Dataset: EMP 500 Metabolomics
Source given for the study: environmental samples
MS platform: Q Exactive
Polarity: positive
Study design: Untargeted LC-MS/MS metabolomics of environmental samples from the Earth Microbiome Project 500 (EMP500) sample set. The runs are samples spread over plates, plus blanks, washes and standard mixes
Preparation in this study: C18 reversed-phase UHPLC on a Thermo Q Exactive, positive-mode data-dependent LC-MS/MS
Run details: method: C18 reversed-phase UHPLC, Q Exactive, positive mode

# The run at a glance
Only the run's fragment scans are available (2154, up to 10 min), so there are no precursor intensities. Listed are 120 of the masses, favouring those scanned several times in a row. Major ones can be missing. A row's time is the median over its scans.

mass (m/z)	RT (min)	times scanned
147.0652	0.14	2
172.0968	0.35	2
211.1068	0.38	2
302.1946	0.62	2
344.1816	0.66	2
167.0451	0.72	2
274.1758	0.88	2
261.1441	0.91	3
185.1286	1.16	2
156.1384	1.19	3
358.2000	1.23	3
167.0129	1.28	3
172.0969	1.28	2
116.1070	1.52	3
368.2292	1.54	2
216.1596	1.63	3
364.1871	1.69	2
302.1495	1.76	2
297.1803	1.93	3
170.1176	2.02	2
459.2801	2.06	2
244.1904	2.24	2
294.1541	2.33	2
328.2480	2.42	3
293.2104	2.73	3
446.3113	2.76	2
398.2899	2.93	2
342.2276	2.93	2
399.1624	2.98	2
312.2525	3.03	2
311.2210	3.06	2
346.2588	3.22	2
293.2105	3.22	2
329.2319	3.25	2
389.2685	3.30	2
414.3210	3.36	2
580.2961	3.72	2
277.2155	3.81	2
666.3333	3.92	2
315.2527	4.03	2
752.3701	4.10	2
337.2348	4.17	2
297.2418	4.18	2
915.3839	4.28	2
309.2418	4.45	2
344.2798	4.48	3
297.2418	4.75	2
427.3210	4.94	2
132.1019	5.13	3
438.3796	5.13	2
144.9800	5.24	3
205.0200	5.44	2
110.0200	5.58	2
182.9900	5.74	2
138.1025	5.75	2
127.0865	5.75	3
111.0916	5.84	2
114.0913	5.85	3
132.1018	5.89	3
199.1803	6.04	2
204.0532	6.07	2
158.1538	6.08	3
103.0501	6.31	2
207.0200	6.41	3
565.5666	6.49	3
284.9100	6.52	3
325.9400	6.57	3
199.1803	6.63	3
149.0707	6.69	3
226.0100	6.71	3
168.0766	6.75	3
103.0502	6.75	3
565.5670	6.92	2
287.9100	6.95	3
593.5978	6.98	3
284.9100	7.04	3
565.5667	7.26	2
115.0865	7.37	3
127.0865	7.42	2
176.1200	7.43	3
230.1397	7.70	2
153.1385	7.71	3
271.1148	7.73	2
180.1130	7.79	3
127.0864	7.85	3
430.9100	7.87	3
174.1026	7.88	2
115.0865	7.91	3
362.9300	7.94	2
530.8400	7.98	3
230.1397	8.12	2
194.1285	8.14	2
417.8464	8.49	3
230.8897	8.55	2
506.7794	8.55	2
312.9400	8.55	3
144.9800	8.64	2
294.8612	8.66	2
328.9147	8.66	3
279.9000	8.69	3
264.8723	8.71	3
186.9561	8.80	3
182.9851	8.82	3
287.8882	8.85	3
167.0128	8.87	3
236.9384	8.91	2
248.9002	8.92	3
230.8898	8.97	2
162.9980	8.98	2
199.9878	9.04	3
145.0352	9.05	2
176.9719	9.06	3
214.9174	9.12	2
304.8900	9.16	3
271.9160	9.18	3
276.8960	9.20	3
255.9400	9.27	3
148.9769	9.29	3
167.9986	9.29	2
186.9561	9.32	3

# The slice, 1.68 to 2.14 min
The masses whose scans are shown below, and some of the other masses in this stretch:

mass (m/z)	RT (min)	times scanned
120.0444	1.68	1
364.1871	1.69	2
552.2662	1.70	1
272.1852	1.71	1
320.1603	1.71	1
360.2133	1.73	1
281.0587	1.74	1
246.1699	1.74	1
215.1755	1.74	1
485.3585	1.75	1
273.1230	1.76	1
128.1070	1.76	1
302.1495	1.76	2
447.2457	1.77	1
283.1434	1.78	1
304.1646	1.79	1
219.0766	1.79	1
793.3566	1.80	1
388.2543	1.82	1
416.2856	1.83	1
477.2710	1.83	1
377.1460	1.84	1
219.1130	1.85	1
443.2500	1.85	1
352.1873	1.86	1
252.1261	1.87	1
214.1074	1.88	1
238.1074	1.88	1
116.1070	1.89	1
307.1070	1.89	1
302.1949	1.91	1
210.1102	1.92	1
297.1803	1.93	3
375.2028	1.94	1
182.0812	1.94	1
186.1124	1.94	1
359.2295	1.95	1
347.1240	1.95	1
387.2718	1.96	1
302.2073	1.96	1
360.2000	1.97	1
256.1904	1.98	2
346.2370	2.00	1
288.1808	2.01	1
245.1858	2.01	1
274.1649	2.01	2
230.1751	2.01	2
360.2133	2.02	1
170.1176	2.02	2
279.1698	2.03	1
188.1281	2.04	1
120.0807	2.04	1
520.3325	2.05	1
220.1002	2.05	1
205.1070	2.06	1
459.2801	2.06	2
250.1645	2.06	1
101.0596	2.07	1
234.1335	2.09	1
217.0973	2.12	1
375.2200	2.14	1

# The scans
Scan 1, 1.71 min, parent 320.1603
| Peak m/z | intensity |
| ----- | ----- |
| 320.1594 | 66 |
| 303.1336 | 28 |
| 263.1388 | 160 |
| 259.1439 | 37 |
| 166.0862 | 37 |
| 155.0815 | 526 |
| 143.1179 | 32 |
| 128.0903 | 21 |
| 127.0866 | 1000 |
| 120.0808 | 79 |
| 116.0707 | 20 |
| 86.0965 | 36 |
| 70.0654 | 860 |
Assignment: Composition C16H22N3O4+; not identified further.
Peak formulas, by exact mass:
  m/z 70.0654 C4H8N+
  m/z 120.0808 C8H10N+
  m/z 127.0866 C6H11N2O+ loss of C10H11NO3
  m/z 155.0815 C7H11N2O2+ loss of C9H11NO2
  m/z 263.1388 C14H19N2O3+ loss of C2H3NO
  m/z 320.1594 C16H22N3O4+ (precursor)

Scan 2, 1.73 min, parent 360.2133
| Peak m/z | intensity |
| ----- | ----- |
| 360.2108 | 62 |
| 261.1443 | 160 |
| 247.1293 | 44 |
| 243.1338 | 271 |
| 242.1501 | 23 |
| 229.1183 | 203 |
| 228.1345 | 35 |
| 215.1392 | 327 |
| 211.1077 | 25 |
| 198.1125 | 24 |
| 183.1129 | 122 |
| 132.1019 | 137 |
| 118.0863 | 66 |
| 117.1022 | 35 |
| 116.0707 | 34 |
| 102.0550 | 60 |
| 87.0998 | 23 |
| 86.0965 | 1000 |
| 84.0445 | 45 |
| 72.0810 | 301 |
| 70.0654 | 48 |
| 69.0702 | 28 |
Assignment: C16H30N3O6+; most likely C16H29N3O6 as [M+H]+. No structure assigned.
Ranked candidates for C16H29N3O6 [M+H]+:
  Ile-Glu-Val, CCC(C)C(N)C(=O)NC(CCC(=O)O)C(=O)NC(C(=O)O)C(C)C, p=0.43
  Leu-Glu-Val, CC(C)CC(N)C(=O)NC(CCC(=O)O)C(=O)NC(C(=O)O)C(C)C, p=0.09
  something else, p=0.48
Peak formulas, by exact mass:
  m/z 70.0654 C4H8N+
  m/z 72.0810 C4H10N+
  m/z 84.0445 C4H6NO+
  m/z 86.0965 C5H12N+
  m/z 102.0550 C4H8NO2+
  m/z 118.0863 C5H12NO2+
  m/z 132.1019 C6H14NO2+
  m/z 183.1129 C9H15N2O2+ loss of C7H15NO4
  m/z 215.1392 C10H19N2O3+ loss of C6H11NO3
  m/z 229.1183 C10H17N2O4+ loss of C6H13NO2
  m/z 243.1338 C11H19N2O4+ loss of C5H11NO2
  m/z 247.1293 C10H19N2O5+ loss of C6H11NO
  m/z 261.1443 C11H21N2O5+ loss of C5H9NO
  m/z 360.2108 C16H30N3O6+ (precursor)

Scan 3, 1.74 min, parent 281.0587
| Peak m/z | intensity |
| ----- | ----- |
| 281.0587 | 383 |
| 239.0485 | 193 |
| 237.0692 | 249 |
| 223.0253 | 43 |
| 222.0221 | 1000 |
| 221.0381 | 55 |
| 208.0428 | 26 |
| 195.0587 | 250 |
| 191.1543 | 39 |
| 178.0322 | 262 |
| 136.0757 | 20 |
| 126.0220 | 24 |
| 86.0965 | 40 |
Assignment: C12H13N2O4S+; most likely C12H12N2O4S as [M+H]+. No structure assigned.
Peak formulas, by exact mass:
  m/z 178.0322 C9H8NOS+ loss of C3H5NO3
  m/z 195.0587 C9H11N2OS+ loss of C3H2O3
  m/z 221.0381 C10H9N2O2S+ loss of C2H4O2
  m/z 222.0221 C10H8NO3S+ loss of C2H5NO
  m/z 237.0692 C11H13N2O2S+ loss of CO2
  m/z 239.0485 C10H11N2O3S+ loss of C2H2O
  m/z 281.0587 C12H13N2O4S+ (precursor)

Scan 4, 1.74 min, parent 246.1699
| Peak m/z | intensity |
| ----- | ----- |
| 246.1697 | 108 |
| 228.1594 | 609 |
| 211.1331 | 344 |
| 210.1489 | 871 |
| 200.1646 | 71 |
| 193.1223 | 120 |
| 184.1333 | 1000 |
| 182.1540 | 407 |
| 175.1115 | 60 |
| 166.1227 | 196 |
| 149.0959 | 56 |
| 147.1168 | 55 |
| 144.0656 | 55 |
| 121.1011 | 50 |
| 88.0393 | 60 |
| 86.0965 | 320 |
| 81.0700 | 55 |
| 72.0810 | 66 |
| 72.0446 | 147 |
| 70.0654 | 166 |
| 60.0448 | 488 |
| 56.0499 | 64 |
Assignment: Composition C12H24NO4+; not identified further.
Peak formulas, by exact mass:
  m/z 56.0499 C3H6N+ loss of C9H18O4
  m/z 60.0448 C2H6NO+ loss of C10H18O3
  m/z 70.0654 C4H8N+ loss of C8H16O4
  m/z 72.0446 C3H6NO+ loss of C9H18O3
  m/z 72.0810 C4H10N+ loss of C8H14O4
  m/z 81.0700 C6H9+ loss of C6H15NO4
  m/z 86.0965 C5H12N+ loss of C7H12O4
  m/z 88.0393 C3H6NO2+ loss of C9H18O2
  m/z 121.1011 C9H13+
  m/z 144.0656 C6H10NO3+ loss of C6H14O
  m/z 147.1168 C11H15+
  m/z 149.0959 C10H13O+
  m/z 166.1227 C10H16NO+
  m/z 175.1115 C12H15O+
  m/z 182.1540 C11H20NO+ loss of CH2O2 + H2O
  m/z 184.1333 C10H18NO2+ loss of C2H6O2
  m/z 193.1223 C12H17O2+ loss of 2 H2O + NH3
  m/z 200.1646 C11H22NO2+ loss of CH2O2
  m/z 210.1489 C12H20NO2+ loss of 2 H2O
  m/z 211.1331 C12H19O3+ loss of H2O + NH3
  m/z 228.1594 C12H22NO3+ loss of H2O
  m/z 246.1697 C12H24NO4+ (precursor)

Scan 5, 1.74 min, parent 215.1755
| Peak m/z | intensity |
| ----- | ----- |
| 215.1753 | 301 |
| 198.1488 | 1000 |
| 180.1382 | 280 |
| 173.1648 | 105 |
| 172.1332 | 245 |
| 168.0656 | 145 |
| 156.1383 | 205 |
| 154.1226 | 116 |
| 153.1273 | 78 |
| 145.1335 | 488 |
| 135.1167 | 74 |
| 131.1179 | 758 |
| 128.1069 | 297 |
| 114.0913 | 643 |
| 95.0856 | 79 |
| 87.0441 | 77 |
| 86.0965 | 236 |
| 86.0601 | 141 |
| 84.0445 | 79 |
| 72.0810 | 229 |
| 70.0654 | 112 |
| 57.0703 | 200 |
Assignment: C11H23N2O2+; most likely C11H22N2O2 as [M+H]+. No structure assigned.
Ranked candidates for C11H22N2O2 [M+H]+:
  N-(4-acetamidobutyl)pentanamide, CCCCC(=O)NCCCCNC(C)=O (in silico), p=0.14
  N-(4-acetamidobutyl)-3-methylbutanamide, CC(=O)NCCCCNC(=O)CC(C)C (in silico), p=0.03
  something else, p=0.83
Peak formulas, by exact mass:
  m/z 57.0703 C4H9+ loss of C7H14N2O2
  m/z 70.0654 C4H8N+ loss of C7H15NO2
  m/z 72.0810 C4H10N+ loss of C7H13NO2
  m/z 84.0445 C4H6NO+ loss of C7H17NO
  m/z 86.0601 C4H8NO+ loss of C7H15NO
  m/z 86.0965 C5H12N+ loss of C6H11NO2
  m/z 87.0441 C4H7O2+ loss of C7H16N2
  m/z 95.0856 C7H11+ loss of C4H12N2O2
  m/z 114.0913 C6H12NO+ loss of C5H11NO
  m/z 128.1069 C7H14NO+ loss of C4H9NO
  m/z 131.1179 C6H15N2O+ loss of C5H8O
  m/z 135.1167 C10H15+
  m/z 145.1335 C7H17N2O+ loss of C4H6O
  m/z 153.1273 C10H17O+ loss of CH6N2O
  m/z 154.1226 C9H16NO+ loss of C2H7NO
  m/z 156.1383 C9H18NO+ loss of C2H5NO
  m/z 172.1332 C9H18NO2+ loss of C2H5N
  m/z 173.1648 C9H21N2O+ loss of C2H2O
  m/z 180.1382 C11H18NO+ loss of H2O + NH3
  m/z 198.1488 C11H20NO2+ loss of NH3
  m/z 215.1753 C11H23N2O2+ (precursor)

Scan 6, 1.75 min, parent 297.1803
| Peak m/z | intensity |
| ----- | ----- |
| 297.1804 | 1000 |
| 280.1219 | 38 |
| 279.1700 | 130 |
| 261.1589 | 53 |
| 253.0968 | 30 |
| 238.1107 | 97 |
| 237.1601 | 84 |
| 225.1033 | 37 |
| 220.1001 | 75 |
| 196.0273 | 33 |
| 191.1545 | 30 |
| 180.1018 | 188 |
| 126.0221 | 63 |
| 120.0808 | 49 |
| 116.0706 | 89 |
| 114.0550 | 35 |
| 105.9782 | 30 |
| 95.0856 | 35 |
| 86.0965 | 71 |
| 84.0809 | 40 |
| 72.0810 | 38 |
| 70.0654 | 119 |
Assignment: Tentative composition C15H25N2O4+.
Peak formulas, by exact mass:
  m/z 70.0654 C4H8N+
  m/z 72.0810 C4H10N+
  m/z 84.0809 C5H10N+
  m/z 86.0965 C5H12N+
  m/z 95.0856 C7H11+
  m/z 114.0550 C5H8NO2+ loss of C10H17NO2
  m/z 116.0706 C5H10NO2+ loss of C10H15NO2
  m/z 120.0808 C8H10N+ loss of C7H15NO4
  m/z 180.1018 C10H14NO2+ loss of C5H11NO2
  m/z 191.1545 C12H19N2+ loss of C3H6O4
  m/z 237.1601 C13H21N2O2+ loss of C2H4O2
  m/z 261.1589 C15H21N2O2+ loss of 2 H2O
  m/z 279.1700 C15H23N2O3+ loss of H2O
  m/z 297.1804 C15H25N2O4+ (precursor)

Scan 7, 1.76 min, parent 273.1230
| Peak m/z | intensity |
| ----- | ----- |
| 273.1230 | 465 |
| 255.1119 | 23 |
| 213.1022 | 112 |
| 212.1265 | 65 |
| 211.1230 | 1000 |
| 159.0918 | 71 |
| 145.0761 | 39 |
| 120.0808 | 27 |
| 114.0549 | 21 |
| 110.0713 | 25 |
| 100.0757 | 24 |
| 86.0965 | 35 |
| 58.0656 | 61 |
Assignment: C15H17N2O3+; most likely C15H16N2O3 as [M+H]+. No structure assigned.
Ranked candidates for C15H16N2O3 [M+H]+:
  O=C(O)CC1(O)CCCc2c1cnn2-c1ccccc1 (in silico), p=0.10
  something else, p=0.90
Peak formulas, by exact mass:
  m/z 58.0656 C3H8N+
  m/z 159.0918 C10H11N2+ loss of C5H6O3
  m/z 211.1230 C14H15N2+ loss of CH2O3
  m/z 213.1022 C13H13N2O+ loss of C2H4O2
  m/z 273.1230 C15H17N2O3+ (precursor)

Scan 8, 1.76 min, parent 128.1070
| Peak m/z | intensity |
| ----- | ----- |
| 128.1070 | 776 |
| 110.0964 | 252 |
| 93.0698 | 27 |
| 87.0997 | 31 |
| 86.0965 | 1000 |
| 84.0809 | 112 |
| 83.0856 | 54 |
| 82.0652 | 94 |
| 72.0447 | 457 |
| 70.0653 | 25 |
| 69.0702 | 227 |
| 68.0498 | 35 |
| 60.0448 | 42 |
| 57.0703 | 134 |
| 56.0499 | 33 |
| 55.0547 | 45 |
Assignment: Composition C7H14NO+; not identified further.
Peak formulas, by exact mass:
  m/z 55.0547 C4H7+ loss of C3H7NO
  m/z 57.0703 C4H9+ loss of C3H5NO
  m/z 60.0448 C2H6NO+ loss of C5H8
  m/z 69.0702 C5H9+ loss of C2H5NO
  m/z 72.0447 C3H6NO+ loss of C4H8
  m/z 82.0652 C5H8N+ loss of C2H6O
  m/z 83.0856 C6H11+ loss of CH3NO
  m/z 84.0809 C5H10N+ loss of C2H4O
  m/z 86.0965 C5H12N+ loss of C2H2O
  m/z 110.0964 C7H12N+ loss of H2O
  m/z 128.1070 C7H14NO+ (precursor)

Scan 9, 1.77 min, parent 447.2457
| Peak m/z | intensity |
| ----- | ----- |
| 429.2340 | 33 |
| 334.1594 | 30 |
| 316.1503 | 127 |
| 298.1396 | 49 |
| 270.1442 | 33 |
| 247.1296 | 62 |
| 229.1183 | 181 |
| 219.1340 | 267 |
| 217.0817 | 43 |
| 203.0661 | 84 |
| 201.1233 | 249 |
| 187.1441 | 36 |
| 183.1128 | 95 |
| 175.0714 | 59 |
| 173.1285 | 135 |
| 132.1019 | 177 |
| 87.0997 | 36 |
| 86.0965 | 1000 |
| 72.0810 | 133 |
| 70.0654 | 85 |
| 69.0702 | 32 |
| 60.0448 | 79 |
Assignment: C19H35N4O8+; most likely C19H34N4O8 as [M+H]+. No structure assigned.
Ranked candidates for C19H34N4O8 [M+H]+:
  CCC(C)C(NC(=O)C(CO)NC(=O)C(CC(=O)O)NC(=O)C(N)CC(C)C)C(=O)O (in silico), p=0.08
  CC(C)CC(N)C(=O)NC(CC(=O)O)C(=O)NC(CO)C(=O)NC(CC(C)C)C(=O)O (in silico), p=0.04
  something else, p=0.88
Peak formulas, by exact mass:
  m/z 60.0448 C2H6NO+
  m/z 70.0654 C4H8N+
  m/z 72.0810 C4H10N+
  m/z 86.0965 C5H12N+
  m/z 132.1019 C6H14NO2+
  m/z 173.1285 C8H17N2O2+
  m/z 175.0714 C6H11N2O4+
  m/z 183.1128 C9H15N2O2+
  m/z 201.1233 C9H17N2O3+
  m/z 203.0661 C7H11N2O5+
  m/z 217.0817 C8H13N2O5+
  m/z 219.1340 C9H19N2O4+
  m/z 229.1183 C10H17N2O4+
  m/z 247.1296 C10H19N2O5+
  m/z 298.1396 C13H20N3O5+ loss of C6H15NO3
  m/z 316.1503 C13H22N3O6+ loss of C6H13NO2

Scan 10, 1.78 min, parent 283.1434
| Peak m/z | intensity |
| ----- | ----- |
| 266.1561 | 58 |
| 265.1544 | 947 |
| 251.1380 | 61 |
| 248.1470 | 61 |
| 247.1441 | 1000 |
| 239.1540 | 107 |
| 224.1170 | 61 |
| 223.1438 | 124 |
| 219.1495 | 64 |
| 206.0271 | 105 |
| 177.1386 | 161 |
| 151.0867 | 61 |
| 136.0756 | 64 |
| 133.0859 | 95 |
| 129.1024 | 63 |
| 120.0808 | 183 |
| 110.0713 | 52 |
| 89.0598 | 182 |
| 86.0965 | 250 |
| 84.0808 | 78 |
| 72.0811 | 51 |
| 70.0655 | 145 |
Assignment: Neutral losses: CO2 to 239.1540. Small ions: 151.0867 C8H11N2O+, 129.1024 C6H13N2O+, 120.0808 C8H10N+, 110.0713 C5H8N3+, 89.0598 C4H9O2+, 86.0965 C5H12N+, 84.0808 C5H10N+, 72.0811 C4H10N+, 70.0655 C4H8N+. Often a marker: 120.0808 (phenylalanine immonium), 89.0598 (polyethylene glycol unit), 86.0965 (leucine or isoleucine immonium); isomers are possible. Formula: undetermined. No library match.

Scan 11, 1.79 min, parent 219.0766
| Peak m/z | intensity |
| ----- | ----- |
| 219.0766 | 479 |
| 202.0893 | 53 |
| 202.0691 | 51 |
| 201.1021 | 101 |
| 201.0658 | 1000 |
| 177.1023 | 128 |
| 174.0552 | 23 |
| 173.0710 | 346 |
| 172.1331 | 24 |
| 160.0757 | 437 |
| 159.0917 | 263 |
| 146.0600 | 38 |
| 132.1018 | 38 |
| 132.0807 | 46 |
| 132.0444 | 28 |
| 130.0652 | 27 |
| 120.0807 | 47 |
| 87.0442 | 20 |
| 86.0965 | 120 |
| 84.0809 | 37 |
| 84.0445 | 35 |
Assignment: C11H11N2O3+; most likely C11H10N2O3 as [M+H]+. No structure assigned.
Ranked candidates for C11H10N2O3 [M+H]+:
  O=C(O)CCc1nc2ccccc2c(=O)[nH]1, p=0.41
  3-(3-oxo-4H-quinoxalin-2-yl)propanoic acid, O=C(O)CCc1nc2ccccc2[nH]c1=O, p=0.12
  something else, p=0.47
Peak formulas, by exact mass:
  m/z 120.0807 C8H10N+ loss of C3HNO3
  m/z 132.0807 C9H10N+ loss of C2HNO3
  m/z 160.0757 C10H10NO+ loss of CHNO2
  m/z 173.0710 C10H9N2O+ loss of CH2O2
  m/z 201.0658 C11H9N2O2+ loss of H2O
  m/z 219.0766 C11H11N2O3+ (precursor)

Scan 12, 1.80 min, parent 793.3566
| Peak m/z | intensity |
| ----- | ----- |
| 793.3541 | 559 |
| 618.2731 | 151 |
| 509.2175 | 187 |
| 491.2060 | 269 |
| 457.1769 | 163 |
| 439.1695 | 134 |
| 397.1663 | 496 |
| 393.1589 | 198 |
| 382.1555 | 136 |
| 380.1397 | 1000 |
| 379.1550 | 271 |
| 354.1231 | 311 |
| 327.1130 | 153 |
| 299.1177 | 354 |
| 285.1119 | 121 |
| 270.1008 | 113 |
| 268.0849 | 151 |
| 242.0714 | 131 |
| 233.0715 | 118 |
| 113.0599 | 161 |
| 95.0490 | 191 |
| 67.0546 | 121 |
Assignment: Small ions: 113.0599 C6H9O2+, 67.0546 C5H7+. Formula: undetermined. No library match.

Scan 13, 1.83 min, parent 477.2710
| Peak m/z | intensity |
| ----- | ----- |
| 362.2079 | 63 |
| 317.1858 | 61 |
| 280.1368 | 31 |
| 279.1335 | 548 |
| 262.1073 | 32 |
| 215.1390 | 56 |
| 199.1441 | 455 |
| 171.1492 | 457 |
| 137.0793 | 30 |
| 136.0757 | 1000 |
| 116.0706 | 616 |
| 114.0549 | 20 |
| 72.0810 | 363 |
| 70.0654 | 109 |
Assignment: C24H37N4O6+; most likely C24H36N4O6 as [M+H]+. No structure assigned.
Ranked candidates for C24H36N4O6 [M+H]+:
  CC(C)C(N)C(=O)NC(C(=O)NC(Cc1ccc(O)cc1)C(=O)N1CCCC1C(=O)O)C(C)C (in silico), p=0.22
  something else, p=0.78
Peak formulas, by exact mass:
  m/z 70.0654 C4H8N+
  m/z 72.0810 C4H10N+
  m/z 116.0706 C5H10NO2+
  m/z 136.0757 C8H10NO+
  m/z 171.1492 C9H19N2O+
  m/z 199.1441 C10H19N2O2+
  m/z 215.1390 C10H19N2O3+
  m/z 279.1335 C14H19N2O4+ loss of C10H18N2O2
  m/z 317.1858 C18H25N2O3+ loss of C6H12N2O3
  m/z 362.2079 C19H28N3O4+ loss of C5H9NO2

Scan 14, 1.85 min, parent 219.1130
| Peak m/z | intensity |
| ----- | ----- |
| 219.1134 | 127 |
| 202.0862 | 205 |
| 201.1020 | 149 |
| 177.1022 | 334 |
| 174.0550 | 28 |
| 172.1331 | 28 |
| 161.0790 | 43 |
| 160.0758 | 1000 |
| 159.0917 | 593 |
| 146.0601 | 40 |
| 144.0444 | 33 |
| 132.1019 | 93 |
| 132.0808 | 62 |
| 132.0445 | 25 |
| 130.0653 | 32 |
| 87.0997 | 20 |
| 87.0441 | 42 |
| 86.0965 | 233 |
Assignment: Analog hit: C5:0 Serotonin | CCCCC(=O)NCCc1c[nH]c2ccc(O)cc12 | [M+H]+ | delta -42.0470 | -C3H6. Likely C12H14N2O2, observed as [M+H]+. The scaffold is a hypothesis.
Peak formulas, by exact mass:
  m/z 132.0445 C8H6NO+ loss of C4H9NO
  m/z 132.0808 C9H10N+ loss of C3H5NO2
  m/z 159.0917 C10H11N2+ loss of C2H4O2
  m/z 160.0758 C10H10NO+ loss of C2H5NO
  m/z 177.1022 C10H13N2O+ loss of C2H2O
  m/z 201.1020 C12H13N2O+ loss of H2O
  m/z 202.0862 C12H12NO2+ loss of NH3
  m/z 219.1134 C12H15N2O2+ (precursor)

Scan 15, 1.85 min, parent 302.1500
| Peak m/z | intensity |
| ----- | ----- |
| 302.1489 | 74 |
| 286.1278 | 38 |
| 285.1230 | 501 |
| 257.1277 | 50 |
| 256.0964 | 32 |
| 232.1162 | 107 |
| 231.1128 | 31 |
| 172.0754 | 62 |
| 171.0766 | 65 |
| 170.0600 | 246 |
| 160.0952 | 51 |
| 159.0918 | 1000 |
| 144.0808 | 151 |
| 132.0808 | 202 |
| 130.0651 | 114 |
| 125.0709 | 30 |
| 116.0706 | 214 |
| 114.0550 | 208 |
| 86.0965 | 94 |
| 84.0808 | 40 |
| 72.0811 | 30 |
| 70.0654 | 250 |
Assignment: Formula C16H19N3O3, ion [M+H]+. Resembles trp-pro (C1CCN(C(=O)C(N)Cc2c[nH]c3ccccc23)C1C(=O)O) but not peak for peak; possibly an isomer. Compound class: Carboxylic acids and derivatives.
Peak formulas, by exact mass:
  m/z 132.0808 C9H10N+ loss of C7H10N2O3
  m/z 144.0808 C10H10N+ loss of C6H10N2O3
  m/z 159.0918 C10H11N2+ loss of C6H9NO3
  m/z 170.0600 C11H8NO+ loss of C5H12N2O2
  m/z 257.1277 C15H17N2O2+ loss of CH3NO
  m/z 285.1230 C16H17N2O3+ loss of NH3
  m/z 302.1489 C16H20N3O3+ (precursor)

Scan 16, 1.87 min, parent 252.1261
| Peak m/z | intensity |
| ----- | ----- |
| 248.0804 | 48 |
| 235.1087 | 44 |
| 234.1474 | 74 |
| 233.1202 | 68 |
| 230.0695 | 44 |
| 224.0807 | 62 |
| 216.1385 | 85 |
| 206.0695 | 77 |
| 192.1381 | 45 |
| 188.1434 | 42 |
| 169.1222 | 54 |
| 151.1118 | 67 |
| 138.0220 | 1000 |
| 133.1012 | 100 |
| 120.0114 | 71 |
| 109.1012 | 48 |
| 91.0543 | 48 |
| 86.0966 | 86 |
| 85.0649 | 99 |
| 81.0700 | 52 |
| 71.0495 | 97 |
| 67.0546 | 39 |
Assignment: Small ions: 133.1012 C10H13+, 86.0966 C5H12N+, 85.0649 C5H9O+, 81.0700 C6H9+, 71.0495 C4H7O+. Ranked ion formulas (unconfirmed): C10H22NO4S+, score 0.41. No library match.

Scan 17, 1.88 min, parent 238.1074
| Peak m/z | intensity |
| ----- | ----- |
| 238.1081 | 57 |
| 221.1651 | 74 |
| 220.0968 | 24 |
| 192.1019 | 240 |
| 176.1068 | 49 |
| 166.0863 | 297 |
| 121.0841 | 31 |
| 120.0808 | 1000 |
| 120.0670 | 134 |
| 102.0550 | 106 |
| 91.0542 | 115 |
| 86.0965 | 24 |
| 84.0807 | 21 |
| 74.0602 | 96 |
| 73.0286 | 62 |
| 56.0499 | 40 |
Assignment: C12H16NO4+; most likely C12H15NO4 as [M+H]+. No structure assigned. Likely class: Carboxylic acids and derivatives.
Ranked candidates for C12H15NO4 [M+H]+:
  N-lactoyl-phenylalanine, CC(O)C(=O)NC(Cc1ccccc1)C(=O)O, p=0.27
  something else, p=0.73
Peak formulas, by exact mass:
  m/z 73.0286 C3H5O2+ loss of C9H11NO2
  m/z 74.0602 C3H8NO+ loss of C9H8O3
  m/z 91.0542 C7H7+ loss of C5H9NO4
  m/z 102.0550 C4H8NO2+ loss of C8H8O2
  m/z 120.0808 C8H10N+ loss of C4H6O4
  m/z 166.0863 C9H12NO2+ loss of C3H4O2
  m/z 176.1068 C11H14NO+ loss of CH2O3
  m/z 192.1019 C11H14NO2+ loss of CH2O2
  m/z 238.1081 C12H16NO4+ (precursor)

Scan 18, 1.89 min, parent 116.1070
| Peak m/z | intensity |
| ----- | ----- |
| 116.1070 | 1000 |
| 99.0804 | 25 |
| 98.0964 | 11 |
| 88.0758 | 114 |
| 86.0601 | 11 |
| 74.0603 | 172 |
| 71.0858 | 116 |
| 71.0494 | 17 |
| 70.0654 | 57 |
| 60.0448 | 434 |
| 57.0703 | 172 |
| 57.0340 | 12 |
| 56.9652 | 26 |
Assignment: Composition C6H14NO+; not identified further.
Peak formulas, by exact mass:
  m/z 57.0703 C4H9+ loss of C2H5NO
  m/z 60.0448 C2H6NO+ loss of C4H8
  m/z 70.0654 C4H8N+ loss of C2H6O
  m/z 71.0858 C5H11+ loss of CH3NO
  m/z 74.0603 C3H8NO+ loss of C3H6
  m/z 88.0758 C4H10NO+ loss of C2H4
  m/z 99.0804 C6H11O+ loss of NH3
  m/z 116.1070 C6H14NO+ (precursor)

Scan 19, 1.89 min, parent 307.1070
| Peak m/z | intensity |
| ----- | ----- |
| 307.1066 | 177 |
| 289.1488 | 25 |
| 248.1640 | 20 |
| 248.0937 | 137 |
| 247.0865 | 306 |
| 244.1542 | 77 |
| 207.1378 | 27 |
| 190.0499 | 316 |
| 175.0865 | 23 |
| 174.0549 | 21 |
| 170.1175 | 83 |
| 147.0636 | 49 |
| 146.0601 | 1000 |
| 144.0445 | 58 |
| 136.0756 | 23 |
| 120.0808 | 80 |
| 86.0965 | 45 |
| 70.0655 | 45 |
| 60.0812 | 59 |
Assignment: Composition C18H15N2O3+; not identified further.
Peak formulas, by exact mass:
  m/z 70.0655 C4H8N+
  m/z 120.0808 C8H10N+ loss of C10H5NO3
  m/z 144.0445 C9H6NO+ loss of C9H9NO2
  m/z 146.0601 C9H8NO+ loss of C9H7NO2
  m/z 190.0499 C10H8NO3+ loss of C8H7N
  m/z 247.0865 C16H11N2O+ loss of C2H4O2
  m/z 248.0937 C16H12N2O+•
  m/z 307.1066 C18H15N2O3+ (precursor)

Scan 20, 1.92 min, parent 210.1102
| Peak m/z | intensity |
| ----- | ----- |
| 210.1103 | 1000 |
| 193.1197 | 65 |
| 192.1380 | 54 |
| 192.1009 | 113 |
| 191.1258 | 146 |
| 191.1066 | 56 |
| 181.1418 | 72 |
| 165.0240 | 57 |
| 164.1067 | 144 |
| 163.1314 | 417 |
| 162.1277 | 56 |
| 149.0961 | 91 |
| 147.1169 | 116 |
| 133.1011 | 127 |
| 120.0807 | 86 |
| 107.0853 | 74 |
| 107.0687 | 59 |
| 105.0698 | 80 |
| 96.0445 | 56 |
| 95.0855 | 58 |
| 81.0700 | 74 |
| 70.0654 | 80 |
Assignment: Composition C9H17NNaO3+; not identified further. Another ion of the same compound would help confirm this.

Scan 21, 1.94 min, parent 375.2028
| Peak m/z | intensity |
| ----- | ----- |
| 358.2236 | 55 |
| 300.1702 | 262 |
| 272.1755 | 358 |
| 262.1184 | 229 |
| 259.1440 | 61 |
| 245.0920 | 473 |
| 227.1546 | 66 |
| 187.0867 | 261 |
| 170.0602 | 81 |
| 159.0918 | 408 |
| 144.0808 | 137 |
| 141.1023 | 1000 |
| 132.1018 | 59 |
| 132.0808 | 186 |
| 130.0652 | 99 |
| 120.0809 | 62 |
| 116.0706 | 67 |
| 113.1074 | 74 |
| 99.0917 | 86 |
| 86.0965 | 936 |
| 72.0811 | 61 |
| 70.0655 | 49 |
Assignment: Tentatively CCC(C)C(N)C(=O)NC(Cc1c[nH]c2ccccc12)C(=O)NCC(=O)O or a related isomer (C19H26N4O4, [M+H]+).
Peak formulas, by exact mass:
  m/z 70.0655 C4H8N+
  m/z 72.0811 C4H10N+
  m/z 86.0965 C5H12N+
  m/z 99.0917 C5H11N2+
  m/z 113.1074 C6H13N2+
  m/z 116.0706 C5H10NO2+
  m/z 120.0809 C8H10N+
  m/z 130.0652 C9H8N+
  m/z 132.0808 C9H10N+
  m/z 132.1018 C6H14NO2+
  m/z 141.1023 C7H13N2O+
  m/z 144.0808 C10H10N+
  m/z 159.0918 C10H11N2+
  m/z 170.0602 C11H8NO+
  m/z 187.0867 C11H11N2O+ loss of C8H16N2O3
  m/z 227.1546 C15H19N2+ loss of C4H8N2O4
  m/z 245.0920 C13H13N2O3+ loss of C6H14N2O
  m/z 259.1440 C15H19N2O2+ loss of C4H8N2O2
  m/z 262.1184 C13H16N3O3+ loss of C6H11NO
  m/z 272.1755 C16H22N3O+ loss of C3H5NO3
  m/z 300.1702 C17H22N3O2+ loss of C2H5NO2

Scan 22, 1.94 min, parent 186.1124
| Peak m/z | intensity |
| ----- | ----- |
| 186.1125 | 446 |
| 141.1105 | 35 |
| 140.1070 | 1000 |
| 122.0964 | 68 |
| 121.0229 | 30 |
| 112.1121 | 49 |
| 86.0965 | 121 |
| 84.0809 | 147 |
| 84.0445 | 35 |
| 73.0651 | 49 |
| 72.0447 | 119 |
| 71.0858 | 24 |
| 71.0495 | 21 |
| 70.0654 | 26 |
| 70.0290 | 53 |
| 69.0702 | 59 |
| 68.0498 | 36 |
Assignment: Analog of 2-methyl-2-(piperidin-1-yl)propanoic acid (CC(C)(C(=O)O)N1CCCCC1); mass difference +13.9793, +O -H2. Formula C9H15NO3, [M+H]+. The formula is firmer than the structure.
Peak formulas, by exact mass:
  m/z 69.0702 C5H9+ loss of C4H7NO3
  m/z 70.0290 C3H4NO+ loss of C6H12O2
  m/z 70.0654 C4H8N+ loss of C5H8O3
  m/z 72.0447 C3H6NO+ loss of C6H10O2
  m/z 84.0445 C4H6NO+ loss of C5H10O2
  m/z 84.0809 C5H10N+ loss of C4H6O3
  m/z 86.0965 C5H12N+ loss of C4H4O3
  m/z 140.1070 C8H14NO+ loss of CH2O2
  m/z 186.1125 C9H16NO3+ (precursor)

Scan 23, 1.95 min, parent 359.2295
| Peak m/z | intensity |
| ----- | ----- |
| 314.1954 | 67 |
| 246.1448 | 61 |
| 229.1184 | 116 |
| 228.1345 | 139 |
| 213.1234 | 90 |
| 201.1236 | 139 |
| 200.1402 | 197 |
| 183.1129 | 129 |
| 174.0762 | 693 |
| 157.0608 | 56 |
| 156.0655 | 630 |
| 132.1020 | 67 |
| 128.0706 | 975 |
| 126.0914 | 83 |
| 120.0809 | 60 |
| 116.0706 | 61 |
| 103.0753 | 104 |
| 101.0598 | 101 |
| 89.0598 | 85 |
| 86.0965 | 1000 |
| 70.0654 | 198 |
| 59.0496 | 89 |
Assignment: C16H31N4O5+; most likely C16H30N4O5 as [M+H]+. No structure assigned. This scan alone may not settle the call.
Peak formulas, by exact mass:
  m/z 59.0496 C3H7O+
  m/z 70.0654 C4H8N+
  m/z 86.0965 C5H12N+
  m/z 89.0598 C4H9O2+
  m/z 101.0598 C5H9O2+
  m/z 103.0753 C5H11O2+
  m/z 116.0706 C5H10NO2+
  m/z 120.0809 C8H10N+
  m/z 126.0914 C7H12NO+
  m/z 128.0706 C6H10NO2+
  m/z 132.1020 C6H14NO2+
  m/z 156.0655 C7H10NO3+
  m/z 157.0608 C6H9N2O3+
  m/z 174.0762 C7H12NO4+ loss of C9H19N3O
  m/z 183.1129 C9H15N2O2+ loss of C7H16N2O3
  m/z 200.1402 C9H18N3O2+ loss of C7H13NO3
  m/z 201.1236 C9H17N2O3+ loss of C7H14N2O2
  m/z 213.1234 C10H17N2O3+ loss of C6H14N2O2
  m/z 228.1345 C10H18N3O3+ loss of C6H13NO2
  m/z 229.1184 C10H17N2O4+ loss of C6H14N2O
  m/z 246.1448 C10H20N3O4+ loss of C6H11NO

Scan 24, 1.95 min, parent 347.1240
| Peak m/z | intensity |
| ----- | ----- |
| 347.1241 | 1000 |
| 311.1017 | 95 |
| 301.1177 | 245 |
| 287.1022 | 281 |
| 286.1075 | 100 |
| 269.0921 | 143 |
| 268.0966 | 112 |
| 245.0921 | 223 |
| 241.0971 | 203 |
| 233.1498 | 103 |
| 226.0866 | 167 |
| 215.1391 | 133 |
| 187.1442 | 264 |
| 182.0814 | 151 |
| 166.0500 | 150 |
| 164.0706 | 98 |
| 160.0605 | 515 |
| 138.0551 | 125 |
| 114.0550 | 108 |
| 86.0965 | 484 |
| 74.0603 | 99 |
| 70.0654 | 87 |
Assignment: Tentative composition C17H19N2O6+.
Peak formulas, by exact mass:
  m/z 70.0654 C4H8N+
  m/z 74.0603 C3H8NO+
  m/z 86.0965 C5H12N+
  m/z 114.0550 C5H8NO2+
  m/z 138.0551 C7H8NO2+
  m/z 160.0605 C6H10NO4+ loss of C11H9NO2
  m/z 164.0706 C9H10NO2+ loss of C8H9NO4
  m/z 166.0500 C8H8NO3+ loss of C9H11NO3
  m/z 182.0814 C9H12NO3+ loss of C8H7NO3
  m/z 226.0866 C14H12NO2+ loss of C3H7NO4
  m/z 241.0971 C14H13N2O2+ loss of C3H6O4
  m/z 245.0921 C13H13N2O3+ loss of C4H6O3
  m/z 268.0966 C16H14NO3+ loss of CH5NO3
  m/z 269.0921 C15H13N2O3+ loss of C2H6O3
  m/z 286.1075 C16H16NO4+ loss of CH3NO2
  m/z 287.1022 C15H15N2O4+ loss of C2H4O2
  m/z 301.1177 C16H17N2O4+ loss of CH2O2
  m/z 311.1017 C17H15N2O4+ loss of 2 H2O
  m/z 347.1241 C17H19N2O6+ (precursor)

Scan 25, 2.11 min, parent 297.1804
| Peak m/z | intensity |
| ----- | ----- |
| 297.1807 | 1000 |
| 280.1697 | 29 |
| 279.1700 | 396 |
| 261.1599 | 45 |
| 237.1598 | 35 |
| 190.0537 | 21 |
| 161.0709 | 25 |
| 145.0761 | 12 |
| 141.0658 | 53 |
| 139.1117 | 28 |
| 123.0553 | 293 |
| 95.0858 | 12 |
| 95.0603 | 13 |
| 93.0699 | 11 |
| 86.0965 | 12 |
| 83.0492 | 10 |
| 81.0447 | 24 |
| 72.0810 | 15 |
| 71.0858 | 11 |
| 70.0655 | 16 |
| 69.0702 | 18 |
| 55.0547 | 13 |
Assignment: Composition C15H25N2O4+; not identified further.
Peak formulas, by exact mass:
  m/z 69.0702 C5H9+
  m/z 70.0655 C4H8N+
  m/z 81.0447 C4H5N2+
  m/z 123.0553 C6H7N2O+ loss of C9H18O3
  m/z 139.1117 C9H15O+ loss of C6H10N2O3
  m/z 141.0658 C6H9N2O2+ loss of C9H16O2
  m/z 161.0709 C9H9N2O+
  m/z 237.1598 C13H21N2O2+ loss of C2H4O2
  m/z 261.1599 C15H21N2O2+ loss of 2 H2O
  m/z 279.1700 C15H23N2O3+ loss of H2O
  m/z 297.1807 C15H25N2O4+ (precursor)

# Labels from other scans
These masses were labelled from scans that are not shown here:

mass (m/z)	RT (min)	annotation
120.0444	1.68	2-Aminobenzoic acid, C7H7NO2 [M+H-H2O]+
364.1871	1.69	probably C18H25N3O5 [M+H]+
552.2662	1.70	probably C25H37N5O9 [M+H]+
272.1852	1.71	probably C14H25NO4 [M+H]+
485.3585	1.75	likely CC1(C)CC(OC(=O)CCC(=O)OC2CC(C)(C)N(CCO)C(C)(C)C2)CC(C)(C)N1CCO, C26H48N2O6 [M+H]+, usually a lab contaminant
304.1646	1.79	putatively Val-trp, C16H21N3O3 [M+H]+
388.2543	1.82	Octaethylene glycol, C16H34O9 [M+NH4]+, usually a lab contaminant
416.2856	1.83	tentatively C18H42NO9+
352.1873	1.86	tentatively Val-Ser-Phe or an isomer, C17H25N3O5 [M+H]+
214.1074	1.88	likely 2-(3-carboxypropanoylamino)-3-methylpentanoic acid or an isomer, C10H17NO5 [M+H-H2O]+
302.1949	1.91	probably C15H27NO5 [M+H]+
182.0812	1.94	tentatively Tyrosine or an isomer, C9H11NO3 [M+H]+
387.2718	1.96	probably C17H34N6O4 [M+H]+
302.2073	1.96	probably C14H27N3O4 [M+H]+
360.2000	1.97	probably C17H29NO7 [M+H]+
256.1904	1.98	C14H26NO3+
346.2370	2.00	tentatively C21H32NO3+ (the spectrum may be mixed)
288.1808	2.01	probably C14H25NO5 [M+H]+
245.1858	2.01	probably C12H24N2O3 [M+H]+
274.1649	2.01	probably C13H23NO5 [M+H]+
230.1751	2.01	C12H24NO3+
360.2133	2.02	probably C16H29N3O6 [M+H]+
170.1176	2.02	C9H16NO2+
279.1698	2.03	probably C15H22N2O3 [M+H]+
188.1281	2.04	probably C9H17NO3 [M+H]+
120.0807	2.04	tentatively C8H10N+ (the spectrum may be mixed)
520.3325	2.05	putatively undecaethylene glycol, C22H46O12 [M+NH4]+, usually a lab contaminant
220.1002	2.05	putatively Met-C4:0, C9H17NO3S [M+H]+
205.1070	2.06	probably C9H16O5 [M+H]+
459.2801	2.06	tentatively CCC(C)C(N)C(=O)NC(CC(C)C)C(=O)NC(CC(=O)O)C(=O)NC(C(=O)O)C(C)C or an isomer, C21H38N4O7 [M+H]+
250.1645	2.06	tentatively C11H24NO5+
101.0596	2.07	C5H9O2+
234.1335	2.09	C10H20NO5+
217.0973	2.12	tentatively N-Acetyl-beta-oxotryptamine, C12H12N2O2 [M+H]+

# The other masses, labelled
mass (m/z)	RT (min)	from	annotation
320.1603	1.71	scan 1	C16H22N3O4+
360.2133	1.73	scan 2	probably C16H29N3O6 [M+H]+
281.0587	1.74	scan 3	probably C12H12N2O4S [M+H]+
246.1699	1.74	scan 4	C12H24NO4+
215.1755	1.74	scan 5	probably C11H22N2O2 [M+H]+
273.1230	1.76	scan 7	probably C15H16N2O3 [M+H]+
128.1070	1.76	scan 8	C7H14NO+
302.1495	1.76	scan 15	tentatively trp-pro or an isomer, C16H19N3O3 [M+H]+
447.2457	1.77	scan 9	probably C19H34N4O8 [M+H]+
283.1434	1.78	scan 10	not assigned
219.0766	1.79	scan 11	probably C11H10N2O3 [M+H]+
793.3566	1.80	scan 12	not assigned
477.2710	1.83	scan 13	probably C24H36N4O6 [M+H]+
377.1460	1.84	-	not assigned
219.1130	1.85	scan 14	probably C12H14N2O2 [M+H]+
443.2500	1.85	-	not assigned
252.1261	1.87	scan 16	not assigned
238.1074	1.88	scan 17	probably C12H15NO4 [M+H]+
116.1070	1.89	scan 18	C6H14NO+
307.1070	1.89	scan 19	C18H15N2O3+
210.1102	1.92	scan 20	probably C9H17NNaO3+
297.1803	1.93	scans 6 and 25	tentatively C15H25N2O4+
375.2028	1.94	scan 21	tentatively CCC(C)C(N)C(=O)NC(Cc1c[nH]c2ccccc12)C(=O)NCC(=O)O or an isomer, C19H26N4O4 [M+H]+
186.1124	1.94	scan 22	probably C9H15NO3 [M+H]+
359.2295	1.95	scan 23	probably C16H30N4O5 [M+H]+
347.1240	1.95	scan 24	tentatively C17H19N2O6+
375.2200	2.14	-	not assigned